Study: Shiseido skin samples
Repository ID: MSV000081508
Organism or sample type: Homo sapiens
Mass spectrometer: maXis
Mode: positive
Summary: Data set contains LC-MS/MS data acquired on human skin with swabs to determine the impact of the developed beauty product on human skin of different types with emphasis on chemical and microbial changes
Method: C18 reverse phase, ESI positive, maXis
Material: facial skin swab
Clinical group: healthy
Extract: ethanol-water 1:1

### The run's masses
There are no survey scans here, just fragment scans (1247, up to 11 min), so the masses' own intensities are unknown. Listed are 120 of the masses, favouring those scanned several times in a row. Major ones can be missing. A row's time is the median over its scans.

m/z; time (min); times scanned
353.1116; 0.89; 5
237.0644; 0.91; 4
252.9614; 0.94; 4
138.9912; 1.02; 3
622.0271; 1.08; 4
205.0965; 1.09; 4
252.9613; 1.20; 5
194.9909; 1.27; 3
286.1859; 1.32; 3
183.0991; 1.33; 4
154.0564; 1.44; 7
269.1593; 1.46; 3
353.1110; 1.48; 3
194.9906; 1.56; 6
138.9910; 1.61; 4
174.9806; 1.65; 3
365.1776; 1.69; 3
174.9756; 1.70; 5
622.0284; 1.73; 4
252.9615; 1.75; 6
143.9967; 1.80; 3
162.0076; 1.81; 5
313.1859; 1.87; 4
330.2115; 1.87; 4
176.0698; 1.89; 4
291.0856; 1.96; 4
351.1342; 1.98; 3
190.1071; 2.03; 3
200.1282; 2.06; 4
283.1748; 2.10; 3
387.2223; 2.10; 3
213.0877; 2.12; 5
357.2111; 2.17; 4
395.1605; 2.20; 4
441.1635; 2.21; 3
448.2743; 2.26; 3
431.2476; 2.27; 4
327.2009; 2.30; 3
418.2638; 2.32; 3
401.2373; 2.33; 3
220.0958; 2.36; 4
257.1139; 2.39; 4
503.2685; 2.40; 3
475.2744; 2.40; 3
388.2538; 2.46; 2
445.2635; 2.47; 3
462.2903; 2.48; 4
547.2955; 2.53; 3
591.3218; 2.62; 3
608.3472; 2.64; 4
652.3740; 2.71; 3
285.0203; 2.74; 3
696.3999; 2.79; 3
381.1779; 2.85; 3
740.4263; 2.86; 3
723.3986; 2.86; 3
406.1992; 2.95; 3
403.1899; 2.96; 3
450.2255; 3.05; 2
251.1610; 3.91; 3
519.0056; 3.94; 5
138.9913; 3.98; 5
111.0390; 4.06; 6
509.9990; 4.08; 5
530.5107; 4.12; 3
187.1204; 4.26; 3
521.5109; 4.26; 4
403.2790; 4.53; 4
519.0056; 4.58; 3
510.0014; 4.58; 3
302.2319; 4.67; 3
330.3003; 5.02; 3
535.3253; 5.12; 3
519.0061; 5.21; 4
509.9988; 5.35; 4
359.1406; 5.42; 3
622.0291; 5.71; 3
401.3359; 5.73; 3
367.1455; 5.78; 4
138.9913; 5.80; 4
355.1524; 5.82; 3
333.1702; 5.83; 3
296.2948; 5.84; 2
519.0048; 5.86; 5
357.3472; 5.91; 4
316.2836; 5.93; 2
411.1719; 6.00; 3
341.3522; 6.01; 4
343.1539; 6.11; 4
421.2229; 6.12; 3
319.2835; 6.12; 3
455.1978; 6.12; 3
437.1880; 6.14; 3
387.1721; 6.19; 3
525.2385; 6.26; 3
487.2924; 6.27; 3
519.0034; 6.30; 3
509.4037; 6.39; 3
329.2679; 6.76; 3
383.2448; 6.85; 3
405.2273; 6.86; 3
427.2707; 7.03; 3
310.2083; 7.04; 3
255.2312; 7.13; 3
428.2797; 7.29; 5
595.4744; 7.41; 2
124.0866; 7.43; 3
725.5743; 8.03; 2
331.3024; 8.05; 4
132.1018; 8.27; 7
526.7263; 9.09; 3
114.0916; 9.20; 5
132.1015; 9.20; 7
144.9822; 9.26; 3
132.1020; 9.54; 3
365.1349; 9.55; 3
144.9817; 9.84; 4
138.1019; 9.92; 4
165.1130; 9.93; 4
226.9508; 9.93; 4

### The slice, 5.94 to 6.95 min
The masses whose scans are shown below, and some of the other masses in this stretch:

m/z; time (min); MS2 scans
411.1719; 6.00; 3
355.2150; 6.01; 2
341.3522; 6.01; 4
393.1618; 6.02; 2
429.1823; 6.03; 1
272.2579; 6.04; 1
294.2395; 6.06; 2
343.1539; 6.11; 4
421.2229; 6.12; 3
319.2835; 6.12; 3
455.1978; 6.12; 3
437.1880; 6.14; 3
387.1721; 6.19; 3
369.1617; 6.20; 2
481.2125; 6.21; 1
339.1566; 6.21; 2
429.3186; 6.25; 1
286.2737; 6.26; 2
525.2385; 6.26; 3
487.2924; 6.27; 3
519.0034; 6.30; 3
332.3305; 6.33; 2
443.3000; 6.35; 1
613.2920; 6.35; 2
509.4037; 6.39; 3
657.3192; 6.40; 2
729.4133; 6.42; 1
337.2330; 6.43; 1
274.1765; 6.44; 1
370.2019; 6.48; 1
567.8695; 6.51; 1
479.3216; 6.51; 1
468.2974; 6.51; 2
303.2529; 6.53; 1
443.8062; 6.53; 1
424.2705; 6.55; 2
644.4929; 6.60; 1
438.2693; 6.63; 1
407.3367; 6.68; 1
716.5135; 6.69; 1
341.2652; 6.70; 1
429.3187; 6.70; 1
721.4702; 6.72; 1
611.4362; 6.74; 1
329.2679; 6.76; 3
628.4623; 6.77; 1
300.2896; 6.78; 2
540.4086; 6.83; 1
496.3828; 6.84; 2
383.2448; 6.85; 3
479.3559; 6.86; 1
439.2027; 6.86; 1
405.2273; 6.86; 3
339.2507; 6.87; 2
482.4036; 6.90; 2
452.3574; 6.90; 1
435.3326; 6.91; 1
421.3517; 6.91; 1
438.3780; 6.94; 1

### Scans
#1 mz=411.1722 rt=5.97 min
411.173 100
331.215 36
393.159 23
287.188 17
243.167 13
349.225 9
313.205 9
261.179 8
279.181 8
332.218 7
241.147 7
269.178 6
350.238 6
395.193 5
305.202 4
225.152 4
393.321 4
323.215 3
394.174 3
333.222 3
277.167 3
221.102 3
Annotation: Tentative formulas, best first: C23H27N2O3S+, score 0.11. Precursor loses H2O to 393.159, SO3 to 331.215.

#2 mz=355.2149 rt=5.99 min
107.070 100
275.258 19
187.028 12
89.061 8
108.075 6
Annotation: [M+H]+ of C16H34O6S; probably 2-(2-dodecoxyethoxy)ethyl hydrogen sulfate, CCCCCCCCCCCCOCCOCCOS(=O)(=O)O or a near isomer. Likely class: Organic sulfuric acids and derivatives.
Assigned peaks: 89.061 C4H9O2+ | 107.070 C4H11O3+ | 187.028 C4H11O6S+ | 275.258 C16H35O3+ (SO3 lost)

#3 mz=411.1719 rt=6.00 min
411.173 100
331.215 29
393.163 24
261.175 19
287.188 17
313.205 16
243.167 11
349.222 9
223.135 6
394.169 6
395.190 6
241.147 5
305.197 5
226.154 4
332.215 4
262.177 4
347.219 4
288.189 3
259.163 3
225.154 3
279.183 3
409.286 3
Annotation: Tentative formulas, best first: C23H27N2O3S+, score 0.09. Precursor loses H2O to 393.163, SO3 to 331.215.

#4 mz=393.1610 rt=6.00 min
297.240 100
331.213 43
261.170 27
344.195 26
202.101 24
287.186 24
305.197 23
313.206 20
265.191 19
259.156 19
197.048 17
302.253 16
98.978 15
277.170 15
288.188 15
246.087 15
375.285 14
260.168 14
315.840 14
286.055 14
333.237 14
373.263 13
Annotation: Precursor loses SO3 to 313.206.

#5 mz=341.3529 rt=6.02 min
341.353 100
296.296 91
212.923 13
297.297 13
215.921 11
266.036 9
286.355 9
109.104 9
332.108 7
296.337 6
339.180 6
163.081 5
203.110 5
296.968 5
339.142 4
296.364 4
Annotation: Ion C21H45N2O+, likely [M+H]+ of C21H44N2O; structure open. Likely class: Fatty Acyls. A better scan would help confirm this.
Ranked candidates for C21H44N2O [M+H]+: N-[3-(dimethylamino)propyl]hexadecanamide, CCCCCCCCCCCCCCCC(=O)NCCCN(C)C 40% | N-[2-(dimethylamino)ethyl]heptadecanamide, CCCCCCCCCCCCCCCCC(=O)NCCN(C)C 5% | other 55%
Assigned peaks: 296.296 C19H38NO+ (C2H7N lost) | 341.353 precursor

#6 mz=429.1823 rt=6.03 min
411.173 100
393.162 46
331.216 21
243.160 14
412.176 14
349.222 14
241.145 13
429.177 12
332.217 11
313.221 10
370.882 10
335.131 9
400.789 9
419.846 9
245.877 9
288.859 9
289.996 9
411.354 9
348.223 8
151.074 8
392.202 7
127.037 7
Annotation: Precursor loses H2O to 411.173, 2 H2O to 393.162.

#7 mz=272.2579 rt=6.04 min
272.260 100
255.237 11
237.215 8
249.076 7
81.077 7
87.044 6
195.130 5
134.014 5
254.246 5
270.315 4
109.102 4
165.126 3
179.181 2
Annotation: Tentative composition C16H34NO2+.

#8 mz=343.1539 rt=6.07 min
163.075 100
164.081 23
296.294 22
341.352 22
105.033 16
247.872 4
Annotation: [M+H]+ of C20H22O5; probably Di(propylene glycol) dibenzoate, CC(COCC(C)OC(=O)c1ccccc1)OC(=O)c1ccccc1 or a near isomer. Likely class: Benzene and substituted derivatives.
Ranked candidates for C20H22O5 [M+H]+: Di(propylene glycol) dibenzoate, CC(COCC(C)OC(=O)c1ccccc1)OC(=O)c1ccccc1 43% | 2-(2-benzoyloxypropoxy)propyl benzoate, CC(COC(=O)c1ccccc1)OCC(C)OC(=O)c1ccccc1 17% | 2-(1-benzoyloxypropan-2-yloxy)propyl benzoate, CC(COC(=O)c1ccccc1)OC(C)COC(=O)c1ccccc1 10% | 3-(3-benzoyloxypropoxy)propyl benzoate, O=C(OCCCOCCCOC(=O)c1ccccc1)c1ccccc1 7% | other 23%
Assigned peaks: 105.033 C7H5O+ | 163.075 C10H11O2+

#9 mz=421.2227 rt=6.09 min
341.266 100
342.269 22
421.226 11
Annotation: [M+Na]+ of C18H38O7S; probably 2-[2-(2-dodecoxyethoxy)ethoxy]ethyl hydrogen sulfate, CCCCCCCCCCCCOCCOCCOCCOS(=O)(=O)O or a near isomer.
Assigned peaks: 341.266 C18H38NaO4+ (SO3 lost) | 421.226 precursor

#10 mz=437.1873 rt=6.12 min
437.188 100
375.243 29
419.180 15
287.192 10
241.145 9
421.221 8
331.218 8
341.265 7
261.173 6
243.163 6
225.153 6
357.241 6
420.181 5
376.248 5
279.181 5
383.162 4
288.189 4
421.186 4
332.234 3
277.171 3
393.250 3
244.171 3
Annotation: Precursor loses H2O to 419.180.

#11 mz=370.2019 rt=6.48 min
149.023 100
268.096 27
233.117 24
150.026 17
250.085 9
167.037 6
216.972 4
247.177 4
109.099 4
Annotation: The ion is C22H28NO4+. Likely class: Benzene and substituted derivatives.
Assigned peaks: 109.099 C8H13+ | 149.023 C8H5O3+ | 233.117 C14H17O3+ | 268.096 C16H14NO3+

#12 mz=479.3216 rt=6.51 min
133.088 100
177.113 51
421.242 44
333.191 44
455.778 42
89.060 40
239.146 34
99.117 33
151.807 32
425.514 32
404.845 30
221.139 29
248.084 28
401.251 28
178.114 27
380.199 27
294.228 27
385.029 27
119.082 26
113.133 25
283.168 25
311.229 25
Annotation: Fragments with one fitting formula: 113.133 C8H17+, 99.117 C7H15+, 89.060 C4H9O2+.

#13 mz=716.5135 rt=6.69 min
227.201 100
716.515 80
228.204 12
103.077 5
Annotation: Ion C35H74NO13+, likely [M+NH4]+ of C35H70O13; structure open. Likely class: Fatty Acyls.
Ranked candidates for C35H70O13 [M+NH4]+: CCCCCCCCCCCC(=O)OCCOCCOCCOCCOCCOCCOCCOCCOCCOCCOCCOC 48% | other 52%
Assigned peaks: 103.077 C5H11O2+ | 227.201 C14H27O2+ | 716.515 precursor

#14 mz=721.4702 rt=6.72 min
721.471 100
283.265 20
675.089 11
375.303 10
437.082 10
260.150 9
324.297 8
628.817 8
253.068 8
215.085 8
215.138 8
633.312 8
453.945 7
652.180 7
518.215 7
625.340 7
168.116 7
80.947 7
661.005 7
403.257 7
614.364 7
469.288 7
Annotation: Elutes with scan 13, and the two masses fit one molecule, C35H70O13, as [M+NH4]+ there and [M+Na]+ here. So this ion is probably C35H70NaO13+.

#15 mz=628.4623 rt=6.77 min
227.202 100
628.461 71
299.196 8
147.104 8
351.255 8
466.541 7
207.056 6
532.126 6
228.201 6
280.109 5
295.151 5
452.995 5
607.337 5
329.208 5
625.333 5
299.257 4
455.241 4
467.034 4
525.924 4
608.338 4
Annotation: Tentatively CCCCCCCCCCCC(=O)OCCOCCOCCOCCOCCOCCOCCOCCOCCOC or a related isomer (C31H62O11, [M+NH4]+). A better scan would help confirm this.
Assigned peaks: 227.202 C14H27O2+ | 299.257 C18H35O3+ | 329.208 C21H29O3+ | 628.461 precursor

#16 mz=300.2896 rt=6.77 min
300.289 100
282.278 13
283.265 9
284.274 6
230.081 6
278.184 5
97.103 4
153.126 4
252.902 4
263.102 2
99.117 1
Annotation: The ion is C18H38NO2+.
Assigned peaks: 99.117 C7H15+ | 153.126 C10H17O+ | 282.278 C18H36NO+ (H2O lost) | 283.265 C18H35O2+ (NH3 lost) | 300.289 precursor

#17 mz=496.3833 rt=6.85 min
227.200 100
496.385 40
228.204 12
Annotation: [M+NH4]+ of C25H50O8; probably CCCCCCCCCCCC(=O)OCCOCCOCCOCCOCCOCCOC or a near isomer. Likely class: Fatty Acyls.
Assigned peaks: 227.200 C14H27O2+ | 496.385 precursor

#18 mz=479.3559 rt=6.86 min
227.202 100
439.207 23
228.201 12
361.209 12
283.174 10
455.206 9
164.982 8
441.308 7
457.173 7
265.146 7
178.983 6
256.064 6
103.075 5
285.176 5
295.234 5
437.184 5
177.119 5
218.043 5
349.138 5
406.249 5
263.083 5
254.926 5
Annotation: Elutes with scan 17, and the two masses fit one molecule, C25H50O8, as [M+NH4]+ there and [M+H]+ here. Tentatively CCCCCCCCCCCC(=O)OCCOCCOCCOCCOCCOCCOC or a related isomer (C25H50O8, [M+H]+). A better scan would help confirm this.
Assigned peaks: 103.075 C5H11O2+ | 227.202 C14H27O2+ | 283.174 C12H27O7+

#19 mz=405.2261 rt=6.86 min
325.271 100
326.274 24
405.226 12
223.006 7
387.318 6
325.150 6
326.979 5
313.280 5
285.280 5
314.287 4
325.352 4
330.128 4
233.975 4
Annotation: Ion C18H38NaO6S+, likely [M+Na]+ of C18H38O6S; structure open. A better scan would help confirm this.
Ranked candidates for C18H38O6S [M+Na]+: 2-(2-tetradecoxyethoxy)ethyl hydrogen sulfate, CCCCCCCCCCCCCCOCCOCCOS(=O)(=O)O 35% | other 65%
Assigned peaks: 325.271 C18H38NaO3+ (SO3 lost) | 405.226 precursor

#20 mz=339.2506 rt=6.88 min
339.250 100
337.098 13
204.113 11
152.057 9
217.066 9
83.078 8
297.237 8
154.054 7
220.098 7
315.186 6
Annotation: The ion is C18H36NaO4+. Another ion of the same compound would help confirm this.

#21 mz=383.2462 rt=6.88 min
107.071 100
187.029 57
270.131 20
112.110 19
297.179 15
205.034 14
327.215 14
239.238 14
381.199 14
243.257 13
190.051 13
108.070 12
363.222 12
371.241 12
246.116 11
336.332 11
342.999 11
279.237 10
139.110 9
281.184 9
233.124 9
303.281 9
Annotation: Comes out with scan 19, and together they fit one molecule, C18H38O6S, as [M+Na]+ there and [M+H]+ here. That would make the ion C18H39O6S+.

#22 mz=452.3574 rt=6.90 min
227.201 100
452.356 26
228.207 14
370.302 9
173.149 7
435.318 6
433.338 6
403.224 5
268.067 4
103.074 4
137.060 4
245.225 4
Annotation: Tentatively CCCCCCCCCCCC(=O)OCCOCCOCCOCCOCCOC or a related isomer (C23H46O7, [M+NH4]+). Likely class: Fatty Acyls. A better scan would help confirm this.
Assigned peaks: 103.074 C5H11O2+ | 137.060 C8H9O2+ | 227.201 C14H27O2+ | 245.225 C18H29+ | 452.356 precursor

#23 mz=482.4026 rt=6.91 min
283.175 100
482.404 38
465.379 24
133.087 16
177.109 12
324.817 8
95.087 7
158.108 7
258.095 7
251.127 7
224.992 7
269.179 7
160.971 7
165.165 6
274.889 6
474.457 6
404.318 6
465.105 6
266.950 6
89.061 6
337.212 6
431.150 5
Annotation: Ion C25H56NO7+, likely [M+NH4]+ of C25H52O7; structure open. A better scan would help confirm this.
Ranked candidates for C25H52O7 [M+NH4]+: CCCCCCCCCCCCCOCCOCCOCCOCCOCCOCCO 18% | CCCCCCCCCCCC(C)OCCOCCOCCOCCOCCOCCO (in silico) 8% | other 74%
Assigned peaks: 95.087 C7H11+ | 165.165 C12H21+ | 283.175 C12H27O7+ | 465.379 C25H53O7+ (NH3 lost) | 482.404 precursor

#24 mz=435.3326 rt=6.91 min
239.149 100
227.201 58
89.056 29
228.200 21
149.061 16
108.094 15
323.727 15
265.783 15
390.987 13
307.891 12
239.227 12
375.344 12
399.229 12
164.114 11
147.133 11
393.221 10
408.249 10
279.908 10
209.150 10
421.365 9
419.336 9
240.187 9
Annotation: The ion is C23H47O7+. Another ion of the same compound would help confirm this.
Assigned peaks: 149.061 C9H9O2+ | 227.201 C14H27O2+ | 239.149 C10H23O6+

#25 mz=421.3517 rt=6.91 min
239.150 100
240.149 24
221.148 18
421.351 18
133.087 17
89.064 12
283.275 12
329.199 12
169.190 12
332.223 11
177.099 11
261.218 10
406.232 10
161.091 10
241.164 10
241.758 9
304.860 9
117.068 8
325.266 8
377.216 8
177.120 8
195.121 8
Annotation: The ion is C23H49O6+. A better scan would help confirm this.

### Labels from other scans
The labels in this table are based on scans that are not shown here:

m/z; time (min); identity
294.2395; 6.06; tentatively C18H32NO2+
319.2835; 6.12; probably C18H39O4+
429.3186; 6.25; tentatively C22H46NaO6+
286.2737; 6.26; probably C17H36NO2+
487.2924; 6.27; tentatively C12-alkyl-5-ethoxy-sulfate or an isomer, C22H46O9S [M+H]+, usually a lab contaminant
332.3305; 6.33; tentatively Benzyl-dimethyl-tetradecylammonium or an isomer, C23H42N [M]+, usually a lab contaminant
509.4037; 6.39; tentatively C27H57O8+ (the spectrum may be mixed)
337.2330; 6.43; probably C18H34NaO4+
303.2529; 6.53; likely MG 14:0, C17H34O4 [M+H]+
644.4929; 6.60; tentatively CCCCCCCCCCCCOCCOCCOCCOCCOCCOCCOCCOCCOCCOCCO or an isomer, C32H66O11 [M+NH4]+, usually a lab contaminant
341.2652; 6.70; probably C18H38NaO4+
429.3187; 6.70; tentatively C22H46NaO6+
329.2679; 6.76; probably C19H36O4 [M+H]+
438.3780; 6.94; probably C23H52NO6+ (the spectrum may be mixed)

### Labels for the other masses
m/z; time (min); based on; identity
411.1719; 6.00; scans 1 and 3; unknown
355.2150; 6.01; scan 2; likely 2-(2-dodecoxyethoxy)ethyl hydrogen sulfate or an isomer, C16H34O6S [M+H]+, usually a lab contaminant
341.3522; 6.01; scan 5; probably C21H44N2O [M+H]+
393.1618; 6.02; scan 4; unknown
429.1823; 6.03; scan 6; unknown
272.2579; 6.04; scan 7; tentatively C16H34NO2+
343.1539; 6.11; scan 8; likely Di(propylene glycol) dibenzoate or an isomer, C20H22O5 [M+H]+, usually a lab contaminant
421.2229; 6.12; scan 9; likely 2-[2-(2-dodecoxyethoxy)ethoxy]ethyl hydrogen sulfate or an isomer, C18H38O7S [M+Na]+, usually a lab contaminant
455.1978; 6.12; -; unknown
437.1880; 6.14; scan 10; unknown
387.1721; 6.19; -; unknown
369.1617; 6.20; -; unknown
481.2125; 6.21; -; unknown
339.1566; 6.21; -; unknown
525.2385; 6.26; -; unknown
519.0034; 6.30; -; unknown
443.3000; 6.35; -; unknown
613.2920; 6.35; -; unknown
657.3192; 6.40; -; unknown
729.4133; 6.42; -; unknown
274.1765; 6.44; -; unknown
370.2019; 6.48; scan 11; C22H28NO4+
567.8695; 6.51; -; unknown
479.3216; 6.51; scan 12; unknown
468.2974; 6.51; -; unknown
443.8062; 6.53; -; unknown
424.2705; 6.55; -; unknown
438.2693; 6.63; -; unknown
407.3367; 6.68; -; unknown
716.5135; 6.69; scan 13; probably C35H70O13 [M+NH4]+, in a PEG-type series, so probably a contaminant
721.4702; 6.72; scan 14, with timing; probably [M+Na]+ of the molecule that gives 716.5135 (C35H70O13), in a PEG-type series, so probably a contaminant
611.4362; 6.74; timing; probably [M+H]+ of the molecule that gives 628.4623 (C31H62O11), usually a lab contaminant
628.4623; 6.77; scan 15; tentatively CCCCCCCCCCCC(=O)OCCOCCOCCOCCOCCOCCOCCOCCOCCOC or an isomer, C31H62O11 [M+NH4]+, usually a lab contaminant
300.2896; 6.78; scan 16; C18H38NO2+
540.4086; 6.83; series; likely an ethoxylated polymer, one of a series 44.026 Da apart in neutral mass
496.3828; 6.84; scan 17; likely CCCCCCCCCCCC(=O)OCCOCCOCCOCCOCCOCCOC or an isomer, C25H50O8 [M+NH4]+, usually a lab contaminant
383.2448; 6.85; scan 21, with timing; probably [M+H]+ of the molecule that gives 405.2273 (C18H38O6S)
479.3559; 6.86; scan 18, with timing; probably [M+H]+ of the molecule that gives 496.3828 (likely CCCCCCCCCCCC(=O)OCCOCCOCCOCCOCCOCCOC or an isomer), usually a lab contaminant
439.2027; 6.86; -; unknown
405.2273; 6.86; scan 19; probably C18H38O6S [M+Na]+
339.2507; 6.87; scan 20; probably C18H36NaO4+
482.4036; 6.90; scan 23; probably C25H52O7 [M+NH4]+
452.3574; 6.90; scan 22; tentatively CCCCCCCCCCCC(=O)OCCOCCOCCOCCOCCOC or an isomer, C23H46O7 [M+NH4]+, usually a lab contaminant
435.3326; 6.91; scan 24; probably C23H47O7+
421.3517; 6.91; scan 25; probably C23H49O6+

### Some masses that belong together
- At 6.69 min, 2 masses probably come from one molecule, C35H70O13, in a PEG-type series, so probably a contaminant: 716.5135 [M+NH4]+ and 721.4702 [M+Na]+.
- At 6.77 min, 2 masses probably come from one molecule, tentatively CCCCCCCCCCCC(=O)OCCOCCOCCOCCOCCOCCOCCOCCOCCOC or an isomer (C31H62O11), usually a lab contaminant: 628.4623 [M+NH4]+ and 611.4362 [M+H]+.
- At 6.84 min, 2 masses probably come from one molecule, likely CCCCCCCCCCCC(=O)OCCOCCOCCOCCOCCOCCOC or an isomer (C25H50O8), usually a lab contaminant: 496.3828 [M+NH4]+ and 479.3559 [M+H]+.
- At 6.86 min, 2 masses probably come from one molecule, C18H38O6S: 405.2273 [M+Na]+ and 383.2448 [M+H]+.